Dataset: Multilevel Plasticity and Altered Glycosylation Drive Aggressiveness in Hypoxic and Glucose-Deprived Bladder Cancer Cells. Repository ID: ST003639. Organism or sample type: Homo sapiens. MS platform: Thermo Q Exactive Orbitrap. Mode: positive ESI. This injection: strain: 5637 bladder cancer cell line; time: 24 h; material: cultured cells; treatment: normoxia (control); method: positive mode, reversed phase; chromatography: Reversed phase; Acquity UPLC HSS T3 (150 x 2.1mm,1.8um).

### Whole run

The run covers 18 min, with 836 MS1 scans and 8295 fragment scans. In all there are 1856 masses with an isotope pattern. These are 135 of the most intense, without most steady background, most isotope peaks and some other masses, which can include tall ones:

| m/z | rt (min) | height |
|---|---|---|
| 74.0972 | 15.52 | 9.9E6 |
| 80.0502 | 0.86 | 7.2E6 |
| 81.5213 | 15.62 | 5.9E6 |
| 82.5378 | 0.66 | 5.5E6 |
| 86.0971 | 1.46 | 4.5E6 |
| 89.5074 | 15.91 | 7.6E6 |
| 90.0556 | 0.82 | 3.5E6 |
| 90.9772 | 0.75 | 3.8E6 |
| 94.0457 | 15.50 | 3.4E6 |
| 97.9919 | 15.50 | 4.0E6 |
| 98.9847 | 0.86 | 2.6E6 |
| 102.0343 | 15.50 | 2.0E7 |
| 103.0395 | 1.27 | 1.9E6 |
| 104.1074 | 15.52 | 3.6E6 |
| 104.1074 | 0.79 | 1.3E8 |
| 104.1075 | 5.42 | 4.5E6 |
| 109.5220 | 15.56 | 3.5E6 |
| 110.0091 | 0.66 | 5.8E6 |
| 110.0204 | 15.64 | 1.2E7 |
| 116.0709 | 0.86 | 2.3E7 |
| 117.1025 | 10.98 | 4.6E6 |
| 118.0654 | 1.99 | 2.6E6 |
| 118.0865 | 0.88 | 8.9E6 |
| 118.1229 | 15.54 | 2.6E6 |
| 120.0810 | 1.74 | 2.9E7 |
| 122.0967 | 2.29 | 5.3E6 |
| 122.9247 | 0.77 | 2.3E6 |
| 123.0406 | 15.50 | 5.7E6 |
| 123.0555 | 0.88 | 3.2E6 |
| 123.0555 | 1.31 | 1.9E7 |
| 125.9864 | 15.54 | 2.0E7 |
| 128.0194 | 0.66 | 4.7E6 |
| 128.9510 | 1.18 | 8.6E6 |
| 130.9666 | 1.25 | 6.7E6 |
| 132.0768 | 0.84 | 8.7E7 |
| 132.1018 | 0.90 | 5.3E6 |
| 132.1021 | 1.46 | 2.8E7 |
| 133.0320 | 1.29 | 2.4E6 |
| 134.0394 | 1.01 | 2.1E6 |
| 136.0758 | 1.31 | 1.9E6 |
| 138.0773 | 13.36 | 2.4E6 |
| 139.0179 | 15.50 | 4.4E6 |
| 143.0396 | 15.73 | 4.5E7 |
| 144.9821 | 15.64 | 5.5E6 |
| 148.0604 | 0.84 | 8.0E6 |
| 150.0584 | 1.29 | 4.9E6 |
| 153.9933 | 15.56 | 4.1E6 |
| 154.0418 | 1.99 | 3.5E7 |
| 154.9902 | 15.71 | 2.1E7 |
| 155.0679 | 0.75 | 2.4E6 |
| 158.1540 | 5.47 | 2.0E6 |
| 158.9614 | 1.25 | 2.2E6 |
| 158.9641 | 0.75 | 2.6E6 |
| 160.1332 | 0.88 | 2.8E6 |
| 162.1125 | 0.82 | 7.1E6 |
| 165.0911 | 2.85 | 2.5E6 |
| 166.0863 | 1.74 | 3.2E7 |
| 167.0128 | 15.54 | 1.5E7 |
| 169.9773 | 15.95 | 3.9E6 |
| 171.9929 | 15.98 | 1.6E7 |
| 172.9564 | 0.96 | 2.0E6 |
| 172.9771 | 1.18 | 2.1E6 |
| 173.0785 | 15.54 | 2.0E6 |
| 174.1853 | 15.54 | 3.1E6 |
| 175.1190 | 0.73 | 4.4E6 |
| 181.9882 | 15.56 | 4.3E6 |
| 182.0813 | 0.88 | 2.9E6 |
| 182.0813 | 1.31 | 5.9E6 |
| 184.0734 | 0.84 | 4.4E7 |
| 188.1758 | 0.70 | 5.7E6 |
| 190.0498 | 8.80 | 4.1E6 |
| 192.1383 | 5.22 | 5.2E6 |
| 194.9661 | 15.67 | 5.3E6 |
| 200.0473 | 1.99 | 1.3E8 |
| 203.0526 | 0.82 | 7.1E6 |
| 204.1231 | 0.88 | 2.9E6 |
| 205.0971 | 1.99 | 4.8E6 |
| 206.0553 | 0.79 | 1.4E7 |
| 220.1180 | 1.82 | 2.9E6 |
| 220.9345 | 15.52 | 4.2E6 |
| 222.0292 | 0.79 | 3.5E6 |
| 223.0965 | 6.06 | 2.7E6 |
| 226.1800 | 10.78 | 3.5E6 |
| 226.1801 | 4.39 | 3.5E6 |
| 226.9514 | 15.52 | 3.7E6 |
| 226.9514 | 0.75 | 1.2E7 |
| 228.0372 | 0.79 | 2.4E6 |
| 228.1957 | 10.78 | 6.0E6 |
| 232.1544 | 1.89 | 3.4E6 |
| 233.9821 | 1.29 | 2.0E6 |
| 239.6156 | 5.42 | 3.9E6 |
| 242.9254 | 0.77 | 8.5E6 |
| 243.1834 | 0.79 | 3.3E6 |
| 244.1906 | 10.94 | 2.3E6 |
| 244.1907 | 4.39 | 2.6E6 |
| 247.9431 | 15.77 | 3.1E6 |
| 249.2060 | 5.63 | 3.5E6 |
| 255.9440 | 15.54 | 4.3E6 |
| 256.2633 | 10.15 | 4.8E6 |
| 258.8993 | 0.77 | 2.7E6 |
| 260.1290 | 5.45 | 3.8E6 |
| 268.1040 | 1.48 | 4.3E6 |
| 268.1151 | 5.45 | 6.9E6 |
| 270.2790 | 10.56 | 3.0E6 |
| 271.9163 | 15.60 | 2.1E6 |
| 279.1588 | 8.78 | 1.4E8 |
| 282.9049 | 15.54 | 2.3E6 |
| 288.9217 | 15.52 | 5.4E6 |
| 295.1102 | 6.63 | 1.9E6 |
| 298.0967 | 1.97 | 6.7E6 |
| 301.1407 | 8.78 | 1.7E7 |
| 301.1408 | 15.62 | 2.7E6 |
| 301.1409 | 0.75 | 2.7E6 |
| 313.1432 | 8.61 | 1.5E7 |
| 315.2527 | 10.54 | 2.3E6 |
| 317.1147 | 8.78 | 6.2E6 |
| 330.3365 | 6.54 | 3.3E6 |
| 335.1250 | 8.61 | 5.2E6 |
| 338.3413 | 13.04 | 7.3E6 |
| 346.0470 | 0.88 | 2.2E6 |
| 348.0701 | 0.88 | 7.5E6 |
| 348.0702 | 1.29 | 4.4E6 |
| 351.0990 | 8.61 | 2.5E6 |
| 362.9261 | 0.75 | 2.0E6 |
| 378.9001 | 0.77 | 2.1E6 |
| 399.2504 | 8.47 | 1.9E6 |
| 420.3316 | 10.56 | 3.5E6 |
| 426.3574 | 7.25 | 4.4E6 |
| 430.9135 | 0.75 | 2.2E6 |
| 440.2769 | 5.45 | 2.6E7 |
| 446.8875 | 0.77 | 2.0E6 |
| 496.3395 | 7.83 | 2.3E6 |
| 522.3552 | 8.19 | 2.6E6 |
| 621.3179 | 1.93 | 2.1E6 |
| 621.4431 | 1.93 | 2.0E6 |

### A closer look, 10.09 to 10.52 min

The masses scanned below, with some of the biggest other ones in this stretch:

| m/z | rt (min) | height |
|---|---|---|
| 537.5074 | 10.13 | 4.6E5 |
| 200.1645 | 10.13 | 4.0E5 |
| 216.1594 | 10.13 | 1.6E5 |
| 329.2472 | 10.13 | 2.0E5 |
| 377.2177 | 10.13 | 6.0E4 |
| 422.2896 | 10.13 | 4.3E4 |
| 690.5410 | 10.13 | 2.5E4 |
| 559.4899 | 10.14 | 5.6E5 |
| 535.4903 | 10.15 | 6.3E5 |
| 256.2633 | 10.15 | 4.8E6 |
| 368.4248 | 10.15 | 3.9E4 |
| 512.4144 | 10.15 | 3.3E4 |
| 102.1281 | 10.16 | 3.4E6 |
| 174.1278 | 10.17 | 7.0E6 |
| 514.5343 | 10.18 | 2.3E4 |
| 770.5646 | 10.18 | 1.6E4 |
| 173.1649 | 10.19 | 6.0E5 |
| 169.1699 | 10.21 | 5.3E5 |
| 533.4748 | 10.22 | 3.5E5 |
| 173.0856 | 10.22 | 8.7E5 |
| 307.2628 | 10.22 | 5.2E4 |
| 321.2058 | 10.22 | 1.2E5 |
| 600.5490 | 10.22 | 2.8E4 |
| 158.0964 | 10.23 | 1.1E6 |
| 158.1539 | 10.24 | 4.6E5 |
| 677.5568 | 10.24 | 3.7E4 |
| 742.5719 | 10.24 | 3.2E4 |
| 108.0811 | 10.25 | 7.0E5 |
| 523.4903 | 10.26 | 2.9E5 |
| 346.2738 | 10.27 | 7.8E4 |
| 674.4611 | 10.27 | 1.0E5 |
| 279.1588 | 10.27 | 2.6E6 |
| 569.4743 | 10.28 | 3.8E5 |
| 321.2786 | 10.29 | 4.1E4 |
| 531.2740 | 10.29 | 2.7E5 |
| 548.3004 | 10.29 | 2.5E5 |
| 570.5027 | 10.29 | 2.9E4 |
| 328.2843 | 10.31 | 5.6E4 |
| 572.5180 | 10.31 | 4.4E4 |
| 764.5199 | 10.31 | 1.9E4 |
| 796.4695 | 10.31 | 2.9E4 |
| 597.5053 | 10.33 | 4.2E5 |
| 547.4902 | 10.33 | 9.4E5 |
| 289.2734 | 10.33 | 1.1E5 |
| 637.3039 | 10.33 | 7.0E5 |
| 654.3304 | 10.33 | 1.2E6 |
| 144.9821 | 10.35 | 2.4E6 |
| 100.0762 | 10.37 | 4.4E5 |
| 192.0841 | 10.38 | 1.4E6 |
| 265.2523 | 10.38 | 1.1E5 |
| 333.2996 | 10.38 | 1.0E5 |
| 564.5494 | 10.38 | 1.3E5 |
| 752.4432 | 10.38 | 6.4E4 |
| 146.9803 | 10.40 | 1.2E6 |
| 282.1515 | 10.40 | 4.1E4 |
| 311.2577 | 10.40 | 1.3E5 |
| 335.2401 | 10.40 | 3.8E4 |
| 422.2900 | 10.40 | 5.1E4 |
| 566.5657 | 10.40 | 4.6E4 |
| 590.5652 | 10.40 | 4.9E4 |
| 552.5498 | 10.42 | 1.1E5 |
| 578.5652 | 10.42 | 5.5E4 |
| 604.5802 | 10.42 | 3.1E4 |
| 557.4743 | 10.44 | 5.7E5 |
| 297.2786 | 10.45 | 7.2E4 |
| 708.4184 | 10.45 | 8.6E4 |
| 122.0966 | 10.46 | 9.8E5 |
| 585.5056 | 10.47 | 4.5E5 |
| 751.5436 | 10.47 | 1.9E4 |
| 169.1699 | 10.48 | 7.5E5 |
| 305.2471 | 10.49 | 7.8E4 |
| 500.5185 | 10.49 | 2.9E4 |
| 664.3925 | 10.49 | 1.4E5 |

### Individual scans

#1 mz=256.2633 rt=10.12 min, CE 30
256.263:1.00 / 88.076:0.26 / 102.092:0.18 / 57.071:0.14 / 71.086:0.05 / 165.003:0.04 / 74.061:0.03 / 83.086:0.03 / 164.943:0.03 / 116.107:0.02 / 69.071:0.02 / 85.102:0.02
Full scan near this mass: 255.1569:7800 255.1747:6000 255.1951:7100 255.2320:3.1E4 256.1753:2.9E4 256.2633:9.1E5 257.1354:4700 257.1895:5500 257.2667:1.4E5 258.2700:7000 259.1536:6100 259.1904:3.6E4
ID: Level 2: Palmitamide | C16H33NO | [M+H]+ | CCCCCCCCCCCCCCCC(N)=O Chain, branch and double-bond positions are not determined. Belongs to Fatty Acyls.
Fragment ions: m/z 256.263 C16H34NO+ (precursor); m/z 116.107 C6H14NO+; m/z 102.092 C5H12NO+; m/z 88.076 C4H10NO+; m/z 85.102 C6H13+; m/z 83.086 C6H11+; m/z 74.061 C3H8NO+; m/z 71.086 C5H11+; m/z 69.071 C5H9+; m/z 57.071 C4H9+

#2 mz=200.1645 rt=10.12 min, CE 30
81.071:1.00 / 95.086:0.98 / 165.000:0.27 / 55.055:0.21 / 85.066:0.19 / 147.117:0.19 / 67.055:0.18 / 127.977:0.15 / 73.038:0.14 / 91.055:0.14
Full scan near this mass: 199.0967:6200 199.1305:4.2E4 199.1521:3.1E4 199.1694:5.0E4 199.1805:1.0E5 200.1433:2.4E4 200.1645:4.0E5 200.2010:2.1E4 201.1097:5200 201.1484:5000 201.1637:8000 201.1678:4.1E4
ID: Ion C11H22NO2+, likely [M+NH4]+ of C11H18O2; structure open. Estimated probability 0.78.
Fragment ions: m/z 147.117 C11H15+ (2 H2O + NH3 lost); m/z 95.086 C7H11+; m/z 91.055 C7H7+; m/z 85.066 C5H9O+; m/z 81.071 C6H9+; m/z 67.055 C5H7+; m/z 55.055 C4H7+
Chance of each structure for C11H18O2 [M+NH4]+: Linalyl formate, C=CC(C)(CCC=C(C)C)OC=O 6%; non-8-ynyl acetate, C#CCCCCCCCOC(C)=O 5%; something else 89%

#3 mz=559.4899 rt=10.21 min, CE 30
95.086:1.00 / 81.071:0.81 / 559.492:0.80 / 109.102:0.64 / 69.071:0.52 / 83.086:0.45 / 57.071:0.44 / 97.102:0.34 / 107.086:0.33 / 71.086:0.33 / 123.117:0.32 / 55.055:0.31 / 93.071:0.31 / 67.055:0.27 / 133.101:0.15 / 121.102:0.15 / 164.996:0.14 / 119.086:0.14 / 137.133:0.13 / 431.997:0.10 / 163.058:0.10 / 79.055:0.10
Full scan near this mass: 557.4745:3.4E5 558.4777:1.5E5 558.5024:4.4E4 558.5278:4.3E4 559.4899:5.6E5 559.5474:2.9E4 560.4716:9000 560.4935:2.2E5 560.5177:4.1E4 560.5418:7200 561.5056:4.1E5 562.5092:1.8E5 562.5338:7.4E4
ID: Candidate ion formulas, none certain: C40H63O+ 0.42. Small ions: 137.133 C10H17+, 133.101 C10H13+, 123.117 C9H15+, 121.102 C9H13+, 119.086 C9H11+, 109.102 C8H13+, 107.086 C8H11+, 97.102 C7H13+, 95.086 C7H11+, 93.071 C7H9+, 83.086 C6H11+, 81.071 C6H9+, 79.055 C6H7+, 71.086 C5H11+, 69.071 C5H9+, 67.055 C5H7+, 57.071 C4H9+, 55.055 C4H7+.

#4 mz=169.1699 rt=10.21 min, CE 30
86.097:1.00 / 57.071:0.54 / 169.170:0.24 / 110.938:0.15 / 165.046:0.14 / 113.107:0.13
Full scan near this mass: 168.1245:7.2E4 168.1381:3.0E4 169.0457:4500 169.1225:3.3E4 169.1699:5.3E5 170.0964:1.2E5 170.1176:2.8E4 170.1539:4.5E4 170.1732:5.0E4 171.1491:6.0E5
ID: Ion C10H21N2+, likely [M+H]+ of C10H20N2; structure open. Estimated probability 0.77.
Fragment ions: m/z 169.170 C10H21N2+ (precursor); m/z 86.097 C5H12N+ (C5H9N lost); m/z 57.071 C4H9+
Chance of each structure for C10H20N2 [M+H]+: 4-Piperidinopiperidine, C1CCN(C2CCNCC2)CC1 26%; 3-methyl-2-[(2-methylpropylamino)methyl]butanenitrile, CC(C)CNCC(C#N)C(C)C 4%; N'-tert-butyl-N-(3-methylbut-1-en-2-yl)methanimidamide, C=C(NC=NC(C)(C)C)C(C)C 3%; something else 67%

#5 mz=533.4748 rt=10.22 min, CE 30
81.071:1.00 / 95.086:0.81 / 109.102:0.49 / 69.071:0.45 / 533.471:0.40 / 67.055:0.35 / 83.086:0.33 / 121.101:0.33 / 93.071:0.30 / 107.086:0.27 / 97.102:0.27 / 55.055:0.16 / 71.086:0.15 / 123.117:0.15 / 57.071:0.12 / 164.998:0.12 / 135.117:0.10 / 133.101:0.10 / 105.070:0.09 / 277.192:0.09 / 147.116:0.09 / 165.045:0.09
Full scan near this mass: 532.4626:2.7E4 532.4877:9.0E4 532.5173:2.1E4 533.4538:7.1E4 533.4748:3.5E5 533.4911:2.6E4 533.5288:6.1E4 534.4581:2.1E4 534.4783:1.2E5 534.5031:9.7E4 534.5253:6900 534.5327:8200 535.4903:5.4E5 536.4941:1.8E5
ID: Candidate ion formulas, none certain: C31H65O6+ 0.26; C35H65OS+ 0.08. Small ions: 135.117 C10H15+, 123.117 C9H15+, 121.101 C9H13+, 109.102 C8H13+, 107.086 C8H11+, 105.070 C8H9+, 97.102 C7H13+, 95.086 C7H11+, 93.071 C7H9+, 83.086 C6H11+, 81.071 C6H9+, 71.086 C5H11+, 69.071 C5H9+, 67.055 C5H7+, 57.071 C4H9+, 55.055 C4H7+.

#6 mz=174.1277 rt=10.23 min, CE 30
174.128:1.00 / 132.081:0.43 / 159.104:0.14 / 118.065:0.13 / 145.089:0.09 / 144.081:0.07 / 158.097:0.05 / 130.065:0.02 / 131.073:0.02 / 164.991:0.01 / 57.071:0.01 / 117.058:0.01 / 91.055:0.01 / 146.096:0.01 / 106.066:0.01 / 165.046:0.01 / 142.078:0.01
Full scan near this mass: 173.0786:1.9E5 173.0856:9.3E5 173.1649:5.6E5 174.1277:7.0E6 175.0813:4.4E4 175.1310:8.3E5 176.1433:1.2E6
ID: [M+H]+, C12H15N, C1=C(C)c2ccccc2NC1(C)C, 2,2,4-Trimethyl-1,2-dihydroquinoline [level 2].
Fragment ions: m/z 174.128 C12H16N+ (precursor); m/z 159.104 C11H13N+•; m/z 158.097 C11H12N+ (CH4 lost); m/z 145.089 C10H11N+•; m/z 144.081 C10H10N+ (C2H6 lost); m/z 132.081 C9H10N+ (C3H6 lost); m/z 118.065 C8H8N+ (C4H8 lost)

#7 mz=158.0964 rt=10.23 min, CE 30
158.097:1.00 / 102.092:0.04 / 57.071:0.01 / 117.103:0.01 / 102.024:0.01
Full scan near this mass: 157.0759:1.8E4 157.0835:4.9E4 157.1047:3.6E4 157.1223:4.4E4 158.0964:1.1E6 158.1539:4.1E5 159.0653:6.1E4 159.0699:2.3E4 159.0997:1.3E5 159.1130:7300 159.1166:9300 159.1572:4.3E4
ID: Best ion formula, uncertain: C11H12N+. This scan alone may not settle the call.

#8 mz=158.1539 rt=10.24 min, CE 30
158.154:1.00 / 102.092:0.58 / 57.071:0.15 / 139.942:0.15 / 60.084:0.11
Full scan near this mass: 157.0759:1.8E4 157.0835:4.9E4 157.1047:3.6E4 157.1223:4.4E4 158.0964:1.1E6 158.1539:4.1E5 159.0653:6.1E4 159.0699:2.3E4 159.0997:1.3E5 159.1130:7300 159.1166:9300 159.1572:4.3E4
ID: Ion C9H20NO+, likely [M+H]+ of C9H19NO; structure open. Estimated probability 0.88. The spectrum may be mixed.
Fragment ions: m/z 158.154 C9H20NO+ (precursor); m/z 102.092 C5H12NO+ (C4H8 lost); m/z 57.071 C4H9+
Chance of each structure for C9H19NO [M+H]+: N,N-dibutylformamide, CCCCN(C=O)CCCC 25%; N-tert-butyl-2,2-dimethylpropanamide, CC(C)(C)NC(=O)C(C)(C)C 5%; something else 70%

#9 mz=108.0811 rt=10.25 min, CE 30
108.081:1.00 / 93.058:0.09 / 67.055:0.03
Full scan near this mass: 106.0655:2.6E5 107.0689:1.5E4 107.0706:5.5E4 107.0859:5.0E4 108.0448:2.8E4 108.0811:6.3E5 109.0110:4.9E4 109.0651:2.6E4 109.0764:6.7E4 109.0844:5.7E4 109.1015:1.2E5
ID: Ion C7H10N+, likely [M+H]+ of C7H9N; structure open. Estimated probability 0.87.
Fragment ions: m/z 108.081 C7H10N+ (precursor); m/z 93.058 C6H7N+•; m/z 67.055 C5H7+ (C2H3N lost)
Chance of each structure for C7H9N [M+H]+: 3-ethylpyridine, CCc1cccnc1 37%; N-Methylaniline, CNc1ccccc1 6%; 4-Methylaniline, Cc1ccc(N)cc1 5%; something else 52%

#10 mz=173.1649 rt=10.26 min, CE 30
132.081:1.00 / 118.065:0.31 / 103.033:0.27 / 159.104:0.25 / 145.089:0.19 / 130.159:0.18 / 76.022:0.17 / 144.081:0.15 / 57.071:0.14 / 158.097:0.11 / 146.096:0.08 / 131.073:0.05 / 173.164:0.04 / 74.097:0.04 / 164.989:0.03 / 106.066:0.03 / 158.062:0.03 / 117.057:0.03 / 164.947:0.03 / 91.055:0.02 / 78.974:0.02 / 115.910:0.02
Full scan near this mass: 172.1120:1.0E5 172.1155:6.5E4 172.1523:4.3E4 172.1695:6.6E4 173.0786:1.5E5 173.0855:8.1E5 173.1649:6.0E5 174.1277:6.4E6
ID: Best ion formula, uncertain: C9H21N2O+. This spectrum alone may not be enough to confirm it. Much of the strong signal is not assigned to this ion. The spectrum may be mixed.

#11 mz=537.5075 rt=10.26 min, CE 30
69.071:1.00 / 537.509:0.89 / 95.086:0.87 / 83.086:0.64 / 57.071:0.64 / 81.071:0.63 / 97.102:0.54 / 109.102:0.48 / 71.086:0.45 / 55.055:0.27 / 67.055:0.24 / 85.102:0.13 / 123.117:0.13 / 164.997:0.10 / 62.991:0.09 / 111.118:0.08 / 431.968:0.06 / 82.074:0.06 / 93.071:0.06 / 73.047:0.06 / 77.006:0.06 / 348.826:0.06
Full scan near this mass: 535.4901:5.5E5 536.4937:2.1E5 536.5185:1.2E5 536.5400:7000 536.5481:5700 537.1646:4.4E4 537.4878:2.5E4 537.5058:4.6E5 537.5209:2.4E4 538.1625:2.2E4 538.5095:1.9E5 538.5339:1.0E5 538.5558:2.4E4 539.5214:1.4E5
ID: Candidate ion formulas, none certain: C35H69OS+ 0.26. Small ions: 123.117 C9H15+, 111.118 C8H15+, 109.102 C8H13+, 97.102 C7H13+, 95.086 C7H11+, 93.071 C7H9+, 85.102 C6H13+, 83.086 C6H11+, 81.071 C6H9+, 71.086 C5H11+, 69.071 C5H9+, 67.055 C5H7+, 57.071 C4H9+, 55.055 C4H7+.

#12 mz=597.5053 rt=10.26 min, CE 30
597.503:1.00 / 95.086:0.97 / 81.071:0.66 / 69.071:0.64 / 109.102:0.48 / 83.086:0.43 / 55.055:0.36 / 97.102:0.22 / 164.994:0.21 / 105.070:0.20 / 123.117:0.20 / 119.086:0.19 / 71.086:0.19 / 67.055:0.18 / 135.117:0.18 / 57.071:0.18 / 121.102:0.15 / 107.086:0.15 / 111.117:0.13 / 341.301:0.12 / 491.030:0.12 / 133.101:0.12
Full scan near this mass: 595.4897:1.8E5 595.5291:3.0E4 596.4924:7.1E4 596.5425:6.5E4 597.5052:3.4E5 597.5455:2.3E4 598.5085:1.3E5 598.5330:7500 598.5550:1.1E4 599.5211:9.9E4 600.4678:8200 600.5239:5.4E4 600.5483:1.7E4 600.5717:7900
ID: Small ions: 135.117 C10H15+, 133.101 C10H13+, 123.117 C9H15+, 121.102 C9H13+, 119.086 C9H11+, 111.117 C8H15+, 109.102 C8H13+, 107.086 C8H11+, 105.070 C8H9+, 97.102 C7H13+, 95.086 C7H11+, 83.086 C6H11+, 81.071 C6H9+, 71.086 C5H11+, 69.071 C5H9+, 67.055 C5H7+, 57.071 C4H9+, 55.055 C4H7+.

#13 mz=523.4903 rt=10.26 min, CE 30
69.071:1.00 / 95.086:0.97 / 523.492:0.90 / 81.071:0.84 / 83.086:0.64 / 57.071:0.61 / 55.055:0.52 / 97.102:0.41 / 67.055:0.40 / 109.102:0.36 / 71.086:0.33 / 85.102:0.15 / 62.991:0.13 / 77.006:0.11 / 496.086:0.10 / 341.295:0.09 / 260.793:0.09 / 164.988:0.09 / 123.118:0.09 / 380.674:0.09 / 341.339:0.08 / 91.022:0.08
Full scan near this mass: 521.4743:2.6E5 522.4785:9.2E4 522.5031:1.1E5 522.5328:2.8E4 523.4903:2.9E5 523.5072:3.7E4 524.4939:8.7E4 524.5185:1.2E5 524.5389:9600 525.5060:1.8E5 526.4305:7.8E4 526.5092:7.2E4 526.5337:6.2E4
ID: Candidate ion formulas, none certain: C34H67OS+ 0.55. The first would be C34H66OS as [M+H]+. If C34H67OS+: fragment formulas: 123.118 C9H15+, 109.102 C8H13+, 97.102 C7H13+, 95.086 C7H11+, 91.022 C3H7OS+, 85.102 C6H13+, 83.086 C6H11+, 81.071 C6H9+, 77.006 C2H5OS+, 71.086 C5H11+, 69.071 C5H9+, 67.055 C5H7+, 62.991 CH3OS+, 57.071 C4H9+, 55.055 C4H7+.

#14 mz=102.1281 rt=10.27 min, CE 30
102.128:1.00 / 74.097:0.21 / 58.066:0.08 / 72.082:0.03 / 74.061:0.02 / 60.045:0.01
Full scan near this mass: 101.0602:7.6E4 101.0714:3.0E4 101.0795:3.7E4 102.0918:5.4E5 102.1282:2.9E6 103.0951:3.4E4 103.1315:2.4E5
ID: Likely Triethylamine, CCN(CC)CC (C6H15N, [M+H]+). Estimated probability 0.77. Likely class: Organonitrogen compounds.
Fragment ions: m/z 102.128 C6H16N+ (precursor); m/z 74.097 C4H12N+ (C2H4 lost); m/z 72.082 C4H10N+ (C2H6 lost); m/z 58.066 C3H8N+ (C3H8 lost)
Chance of each structure for C6H15N [M+H]+: Triethylamine, CCN(CC)CC 77%; something else 23%

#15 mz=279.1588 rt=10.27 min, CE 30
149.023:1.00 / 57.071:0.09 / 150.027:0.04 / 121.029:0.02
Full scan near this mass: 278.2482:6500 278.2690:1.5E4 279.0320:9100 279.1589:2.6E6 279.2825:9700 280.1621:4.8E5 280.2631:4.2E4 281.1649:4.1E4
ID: Tentatively Dibutyl phthalate, CCCCOC(=O)c1ccccc1C(=O)OCCCC or a related isomer (C16H22O4, [M+H]+). Estimated probability 0.68. Likely class: Benzene and substituted derivatives.
Fragment ions: m/z 149.023 C8H5O3+; m/z 57.071 C4H9+

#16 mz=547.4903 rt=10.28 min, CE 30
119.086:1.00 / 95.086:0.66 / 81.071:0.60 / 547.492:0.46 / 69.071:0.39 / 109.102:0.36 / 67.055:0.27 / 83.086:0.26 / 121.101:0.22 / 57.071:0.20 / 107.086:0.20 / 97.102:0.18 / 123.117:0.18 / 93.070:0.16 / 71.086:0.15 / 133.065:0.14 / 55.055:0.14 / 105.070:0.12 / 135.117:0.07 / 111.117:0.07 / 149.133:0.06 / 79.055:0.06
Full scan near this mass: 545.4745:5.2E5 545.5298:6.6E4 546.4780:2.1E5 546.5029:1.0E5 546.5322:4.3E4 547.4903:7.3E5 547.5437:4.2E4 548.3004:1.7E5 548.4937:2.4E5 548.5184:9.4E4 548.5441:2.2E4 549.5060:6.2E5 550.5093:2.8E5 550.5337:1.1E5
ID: Candidate ion formulas, none certain: C36H67OS+ 0.17. Small ions: 149.133 C11H17+, 135.117 C10H15+, 123.117 C9H15+, 121.101 C9H13+, 119.086 C9H11+, 111.117 C8H15+, 109.102 C8H13+, 107.086 C8H11+, 105.070 C8H9+, 97.102 C7H13+, 95.086 C7H11+, 93.070 C7H9+, 83.086 C6H11+, 81.071 C6H9+, 79.055 C6H7+, 71.086 C5H11+, 69.071 C5H9+, 67.055 C5H7+, 57.071 C4H9+, 55.055 C4H7+.

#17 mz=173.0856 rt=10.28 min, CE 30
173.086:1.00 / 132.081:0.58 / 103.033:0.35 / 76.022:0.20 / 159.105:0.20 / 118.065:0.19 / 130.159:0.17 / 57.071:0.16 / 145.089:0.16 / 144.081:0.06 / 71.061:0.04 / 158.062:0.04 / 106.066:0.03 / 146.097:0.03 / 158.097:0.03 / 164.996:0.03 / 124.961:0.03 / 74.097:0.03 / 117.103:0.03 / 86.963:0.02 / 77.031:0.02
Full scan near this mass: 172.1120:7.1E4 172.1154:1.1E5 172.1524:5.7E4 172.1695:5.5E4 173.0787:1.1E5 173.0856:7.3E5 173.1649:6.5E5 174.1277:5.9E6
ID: Best ion formula, uncertain: C6H13N4S+. The spectrum may be mixed.

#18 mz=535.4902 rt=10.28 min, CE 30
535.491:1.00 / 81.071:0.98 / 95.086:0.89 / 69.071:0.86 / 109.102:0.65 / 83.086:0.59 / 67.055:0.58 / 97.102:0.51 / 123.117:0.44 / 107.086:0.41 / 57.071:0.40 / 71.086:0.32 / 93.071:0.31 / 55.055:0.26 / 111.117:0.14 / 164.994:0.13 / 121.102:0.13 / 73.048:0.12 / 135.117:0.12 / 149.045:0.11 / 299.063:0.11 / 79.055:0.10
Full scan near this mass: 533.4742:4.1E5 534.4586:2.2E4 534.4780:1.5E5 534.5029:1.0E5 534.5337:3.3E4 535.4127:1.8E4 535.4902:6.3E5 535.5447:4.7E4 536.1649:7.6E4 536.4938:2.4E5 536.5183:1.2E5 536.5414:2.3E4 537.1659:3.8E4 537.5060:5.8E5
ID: Candidate ion formulas, none certain: C35H67OS+ 0.09. Small ions: 135.117 C10H15+, 123.117 C9H15+, 121.102 C9H13+, 111.117 C8H15+, 109.102 C8H13+, 107.086 C8H11+, 97.102 C7H13+, 95.086 C7H11+, 93.071 C7H9+, 83.086 C6H11+, 81.071 C6H9+, 79.055 C6H7+, 71.086 C5H11+, 69.071 C5H9+, 67.055 C5H7+, 57.071 C4H9+, 55.055 C4H7+.

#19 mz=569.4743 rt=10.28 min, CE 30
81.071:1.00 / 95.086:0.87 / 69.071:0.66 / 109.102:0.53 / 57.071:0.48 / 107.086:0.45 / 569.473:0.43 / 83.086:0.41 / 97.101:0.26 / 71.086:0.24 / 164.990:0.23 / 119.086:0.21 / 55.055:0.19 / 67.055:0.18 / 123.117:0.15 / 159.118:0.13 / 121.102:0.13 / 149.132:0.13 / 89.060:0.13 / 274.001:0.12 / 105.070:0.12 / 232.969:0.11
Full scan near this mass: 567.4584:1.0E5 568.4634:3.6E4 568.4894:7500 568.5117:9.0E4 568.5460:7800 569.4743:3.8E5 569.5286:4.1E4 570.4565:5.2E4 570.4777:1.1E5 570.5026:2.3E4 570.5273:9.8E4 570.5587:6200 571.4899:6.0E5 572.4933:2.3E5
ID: Small ions: 159.118 C12H15+, 123.117 C9H15+, 121.102 C9H13+, 119.086 C9H11+, 109.102 C8H13+, 107.086 C8H11+, 105.070 C8H9+, 97.101 C7H13+, 95.086 C7H11+, 89.060 C4H9O2+, 83.086 C6H11+, 81.071 C6H9+, 71.086 C5H11+, 69.071 C5H9+, 67.055 C5H7+, 57.071 C4H9+, 55.055 C4H7+.

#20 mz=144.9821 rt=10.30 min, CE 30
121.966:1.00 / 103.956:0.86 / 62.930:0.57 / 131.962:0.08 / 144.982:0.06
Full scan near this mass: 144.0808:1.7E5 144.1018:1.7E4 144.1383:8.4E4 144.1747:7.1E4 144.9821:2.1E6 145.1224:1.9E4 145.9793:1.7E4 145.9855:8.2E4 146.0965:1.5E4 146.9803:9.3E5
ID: Reads as inorganic or metal-containing ion. Estimated probability 0.80.

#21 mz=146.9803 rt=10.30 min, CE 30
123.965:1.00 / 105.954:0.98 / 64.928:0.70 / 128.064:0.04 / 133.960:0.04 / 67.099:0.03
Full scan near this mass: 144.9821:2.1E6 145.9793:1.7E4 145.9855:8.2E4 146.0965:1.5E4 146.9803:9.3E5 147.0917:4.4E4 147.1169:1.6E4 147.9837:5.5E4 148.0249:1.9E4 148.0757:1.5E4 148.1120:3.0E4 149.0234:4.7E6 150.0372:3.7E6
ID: Reads as inorganic or metal-containing ion. Estimated probability 0.80.

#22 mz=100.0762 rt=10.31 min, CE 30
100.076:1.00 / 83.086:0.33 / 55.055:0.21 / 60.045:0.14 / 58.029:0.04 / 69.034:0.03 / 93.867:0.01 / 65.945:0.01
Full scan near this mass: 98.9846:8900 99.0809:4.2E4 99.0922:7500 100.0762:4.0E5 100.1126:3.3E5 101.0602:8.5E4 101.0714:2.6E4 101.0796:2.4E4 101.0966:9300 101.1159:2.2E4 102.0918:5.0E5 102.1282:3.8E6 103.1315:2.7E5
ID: Best ion formula, uncertain: C5H10NO+. Estimated probability 0.88.
Fragment ions: m/z 100.076 C5H10NO+ (precursor); m/z 69.034 C4H5O+ (CH5N lost); m/z 60.045 C2H6NO+ (C3H4 lost); m/z 58.029 C2H4NO+ (C3H6 lost); m/z 55.055 C4H7+ (CH3NO lost)
Chance of each structure for C5H9NO [M+H]+: alpha-Valerolactam, CCCC1NC1=O 10%; something else 90%

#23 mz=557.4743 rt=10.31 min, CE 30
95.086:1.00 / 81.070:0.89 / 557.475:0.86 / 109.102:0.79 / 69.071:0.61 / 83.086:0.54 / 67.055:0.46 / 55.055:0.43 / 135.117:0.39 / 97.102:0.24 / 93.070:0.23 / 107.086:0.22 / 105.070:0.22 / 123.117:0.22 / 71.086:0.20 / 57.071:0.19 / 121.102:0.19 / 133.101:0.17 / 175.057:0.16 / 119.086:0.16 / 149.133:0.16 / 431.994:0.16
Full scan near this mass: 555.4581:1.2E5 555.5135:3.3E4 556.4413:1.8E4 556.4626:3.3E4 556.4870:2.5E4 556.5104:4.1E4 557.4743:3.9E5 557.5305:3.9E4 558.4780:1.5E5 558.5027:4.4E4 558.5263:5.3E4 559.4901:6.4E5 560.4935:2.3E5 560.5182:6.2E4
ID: Small ions: 149.133 C11H17+, 135.117 C10H15+, 133.101 C10H13+, 123.117 C9H15+, 121.102 C9H13+, 119.086 C9H11+, 109.102 C8H13+, 107.086 C8H11+, 105.070 C8H9+, 97.102 C7H13+, 95.086 C7H11+, 93.070 C7H9+, 83.086 C6H11+, 81.070 C6H9+, 71.086 C5H11+, 69.071 C5H9+, 67.055 C5H7+, 57.071 C4H9+, 55.055 C4H7+.

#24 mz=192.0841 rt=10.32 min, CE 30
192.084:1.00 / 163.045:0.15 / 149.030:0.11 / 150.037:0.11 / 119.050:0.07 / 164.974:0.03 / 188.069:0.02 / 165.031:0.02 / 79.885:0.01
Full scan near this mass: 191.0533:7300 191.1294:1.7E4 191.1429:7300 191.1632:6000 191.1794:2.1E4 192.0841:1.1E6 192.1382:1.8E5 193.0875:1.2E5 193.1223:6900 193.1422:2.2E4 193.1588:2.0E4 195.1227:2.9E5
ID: Best ion formula, uncertain: C11H14NS+. This spectrum alone may not be enough to confirm it. Estimated probability 0.84.
Fragment ions: m/z 192.084 C11H14NS+ (precursor); m/z 163.045 C9H9NS+•; m/z 150.037 C8H8NS+ (C3H6 lost); m/z 149.030 C8H7NS+•

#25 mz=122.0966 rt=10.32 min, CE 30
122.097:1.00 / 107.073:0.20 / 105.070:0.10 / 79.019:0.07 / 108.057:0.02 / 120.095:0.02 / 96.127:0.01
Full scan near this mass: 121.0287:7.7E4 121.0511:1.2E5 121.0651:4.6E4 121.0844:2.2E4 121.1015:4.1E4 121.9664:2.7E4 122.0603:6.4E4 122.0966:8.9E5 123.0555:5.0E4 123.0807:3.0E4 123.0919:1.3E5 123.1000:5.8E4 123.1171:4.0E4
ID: Ion C8H12N+, likely [M+H]+ of C8H11N; structure open. Estimated probability 0.94.
Fragment ions: m/z 107.073 C7H9N+•; m/z 105.070 C8H9+ (NH3 lost)
Chance of each structure for C8H11N [M+H]+: 2,5-Xylidine, Cc1ccc(C)c(N)c1 30%; 3,5-Xylidine, Cc1cc(C)cc(N)c1 11%; 2,6-Xylidine, Cc1cccc(C)c1N 11%; something else 48%

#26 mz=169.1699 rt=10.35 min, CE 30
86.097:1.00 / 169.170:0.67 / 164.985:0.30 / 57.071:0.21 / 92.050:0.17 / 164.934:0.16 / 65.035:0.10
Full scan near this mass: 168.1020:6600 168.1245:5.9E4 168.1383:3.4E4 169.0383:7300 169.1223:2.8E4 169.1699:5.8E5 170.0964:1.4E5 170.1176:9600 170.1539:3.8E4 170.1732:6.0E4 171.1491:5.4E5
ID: The ion is C10H21N2+. Estimated probability 0.99.
Fragment ions: m/z 169.170 C10H21N2+ (precursor); m/z 86.097 C5H12N+ (C5H9N lost); m/z 57.071 C4H9+

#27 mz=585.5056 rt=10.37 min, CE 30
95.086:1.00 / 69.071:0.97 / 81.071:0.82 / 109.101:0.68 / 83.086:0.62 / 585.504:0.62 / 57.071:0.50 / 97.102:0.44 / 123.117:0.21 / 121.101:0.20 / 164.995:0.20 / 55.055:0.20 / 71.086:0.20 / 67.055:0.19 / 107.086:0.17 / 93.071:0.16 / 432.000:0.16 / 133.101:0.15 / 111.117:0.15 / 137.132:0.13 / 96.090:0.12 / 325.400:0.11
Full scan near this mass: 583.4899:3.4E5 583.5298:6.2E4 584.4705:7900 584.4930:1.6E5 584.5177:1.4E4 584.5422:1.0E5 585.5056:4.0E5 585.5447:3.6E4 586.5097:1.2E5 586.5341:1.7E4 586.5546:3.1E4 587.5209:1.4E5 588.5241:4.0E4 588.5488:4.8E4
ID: Candidate ion formulas, none certain: C39H69OS+ 0.19. Small ions: 137.132 C10H17+, 133.101 C10H13+, 123.117 C9H15+, 121.101 C9H13+, 111.117 C8H15+, 109.101 C8H13+, 107.086 C8H11+, 97.102 C7H13+, 95.086 C7H11+, 93.071 C7H9+, 83.086 C6H11+, 81.071 C6H9+, 71.086 C5H11+, 69.071 C5H9+, 67.055 C5H7+, 57.071 C4H9+, 55.055 C4H7+.

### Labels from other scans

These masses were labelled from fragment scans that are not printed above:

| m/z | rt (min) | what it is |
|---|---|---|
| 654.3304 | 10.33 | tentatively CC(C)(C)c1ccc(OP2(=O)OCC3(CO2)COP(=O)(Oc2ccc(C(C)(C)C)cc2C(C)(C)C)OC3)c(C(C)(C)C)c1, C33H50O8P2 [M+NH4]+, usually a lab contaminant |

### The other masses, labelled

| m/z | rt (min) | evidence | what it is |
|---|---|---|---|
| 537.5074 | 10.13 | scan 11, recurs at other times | unassigned (perhaps background, or a peak's tail) |
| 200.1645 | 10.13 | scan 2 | probably C11H18O2 [M+NH4]+ |
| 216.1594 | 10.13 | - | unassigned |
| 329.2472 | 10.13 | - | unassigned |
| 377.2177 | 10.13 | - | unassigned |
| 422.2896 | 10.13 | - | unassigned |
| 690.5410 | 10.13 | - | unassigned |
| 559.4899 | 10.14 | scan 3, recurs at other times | unassigned (perhaps background, or a peak's tail) |
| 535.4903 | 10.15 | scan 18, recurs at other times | unassigned (perhaps background, or a peak's tail) |
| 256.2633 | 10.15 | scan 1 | putatively Palmitamide or an isomer, C16H33NO [M+H]+, usually a lab contaminant |
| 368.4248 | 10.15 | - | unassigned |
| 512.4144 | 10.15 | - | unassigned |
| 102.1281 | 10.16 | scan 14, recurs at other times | likely Triethylamine, C6H15N [M+H]+, usually a lab contaminant (perhaps background, or a peak's tail) |
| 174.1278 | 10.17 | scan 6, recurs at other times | putatively 2,2,4-Trimethyl-1,2-dihydroquinoline, C12H15N [M+H]+, usually a lab contaminant (perhaps background, or a peak's tail) |
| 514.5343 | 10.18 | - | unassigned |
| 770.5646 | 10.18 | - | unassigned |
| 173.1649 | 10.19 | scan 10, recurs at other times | tentatively C9H21N2O+ (the spectrum may be mixed) (perhaps background, or a peak's tail) |
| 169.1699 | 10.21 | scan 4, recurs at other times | probably C10H20N2 [M+H]+ (perhaps background, or a peak's tail) |
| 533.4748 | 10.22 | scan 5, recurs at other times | unassigned (perhaps background, or a peak's tail) |
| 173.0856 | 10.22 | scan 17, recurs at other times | tentatively C6H13N4S+ (the spectrum may be mixed) (perhaps background, or a peak's tail) |
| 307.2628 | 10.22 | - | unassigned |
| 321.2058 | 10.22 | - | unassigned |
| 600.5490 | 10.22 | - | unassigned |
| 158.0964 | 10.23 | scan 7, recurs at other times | tentatively C11H12N+ (perhaps background, or a peak's tail) |
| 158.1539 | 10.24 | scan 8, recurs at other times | probably C9H19NO [M+H]+ (the spectrum may be mixed) (perhaps background, or a peak's tail) |
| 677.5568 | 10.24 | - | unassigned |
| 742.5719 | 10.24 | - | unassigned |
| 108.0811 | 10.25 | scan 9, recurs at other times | probably C7H9N [M+H]+ (perhaps background, or a peak's tail) |
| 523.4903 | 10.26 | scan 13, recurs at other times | unassigned (perhaps background, or a peak's tail) |
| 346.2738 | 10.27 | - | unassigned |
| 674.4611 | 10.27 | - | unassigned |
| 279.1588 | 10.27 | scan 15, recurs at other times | tentatively Dibutyl phthalate or an isomer, C16H22O4 [M+H]+, usually a lab contaminant (perhaps background, or a peak's tail) |
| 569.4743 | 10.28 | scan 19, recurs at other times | unassigned (perhaps background, or a peak's tail) |
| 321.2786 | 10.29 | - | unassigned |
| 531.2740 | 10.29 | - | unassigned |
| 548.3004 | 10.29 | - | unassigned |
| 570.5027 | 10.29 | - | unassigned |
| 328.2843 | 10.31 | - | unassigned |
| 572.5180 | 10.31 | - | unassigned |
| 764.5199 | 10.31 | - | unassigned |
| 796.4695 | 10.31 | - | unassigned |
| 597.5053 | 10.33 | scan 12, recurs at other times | unassigned (perhaps background, or a peak's tail) |
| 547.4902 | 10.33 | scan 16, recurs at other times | unassigned (perhaps background, or a peak's tail) |
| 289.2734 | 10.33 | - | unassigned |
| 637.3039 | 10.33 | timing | probably [M+H]+ of the molecule that gives 654.3304 (C33H50O8P2), usually a lab contaminant |
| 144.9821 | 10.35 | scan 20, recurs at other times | probably an inorganic or metal-containing ion (perhaps background, or a peak's tail) |
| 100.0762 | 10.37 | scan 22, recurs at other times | tentatively C5H10NO+ (perhaps background, or a peak's tail) |
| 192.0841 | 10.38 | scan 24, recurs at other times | tentatively C11H14NS+ (perhaps background, or a peak's tail) |
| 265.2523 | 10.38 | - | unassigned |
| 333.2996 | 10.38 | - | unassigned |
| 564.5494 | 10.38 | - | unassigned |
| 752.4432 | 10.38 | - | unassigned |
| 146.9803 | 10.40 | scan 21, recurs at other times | probably an inorganic or metal-containing ion (perhaps background, or a peak's tail) |
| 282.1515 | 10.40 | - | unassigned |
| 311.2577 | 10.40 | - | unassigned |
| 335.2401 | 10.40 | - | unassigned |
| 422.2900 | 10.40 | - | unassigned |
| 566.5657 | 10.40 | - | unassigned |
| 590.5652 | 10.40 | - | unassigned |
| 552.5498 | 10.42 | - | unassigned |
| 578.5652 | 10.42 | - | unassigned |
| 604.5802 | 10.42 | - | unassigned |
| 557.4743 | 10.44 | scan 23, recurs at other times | unassigned (perhaps background, or a peak's tail) |
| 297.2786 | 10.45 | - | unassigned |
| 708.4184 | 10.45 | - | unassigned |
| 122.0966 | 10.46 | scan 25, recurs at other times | probably C8H11N [M+H]+ (perhaps background, or a peak's tail) |
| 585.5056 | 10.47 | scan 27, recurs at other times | unassigned (perhaps background, or a peak's tail) |
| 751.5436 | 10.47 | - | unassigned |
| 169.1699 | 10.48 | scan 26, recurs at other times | C10H21N2+ (perhaps background, or a peak's tail) |
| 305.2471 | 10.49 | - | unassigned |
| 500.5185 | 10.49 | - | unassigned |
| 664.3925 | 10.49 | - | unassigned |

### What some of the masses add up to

- At 10.33 min, 2 masses probably come from one molecule, tentatively CC(C)(C)c1ccc(OP2(=O)OCC3(CO2)COP(=O)(Oc2ccc(C(C)(C)C)cc2C(C)(C)C)OC3)c(C(C)(C)C)c1 (C33H50O8P2), usually a lab contaminant: 654.3304 [M+NH4]+ and 637.3039 [M+H]+.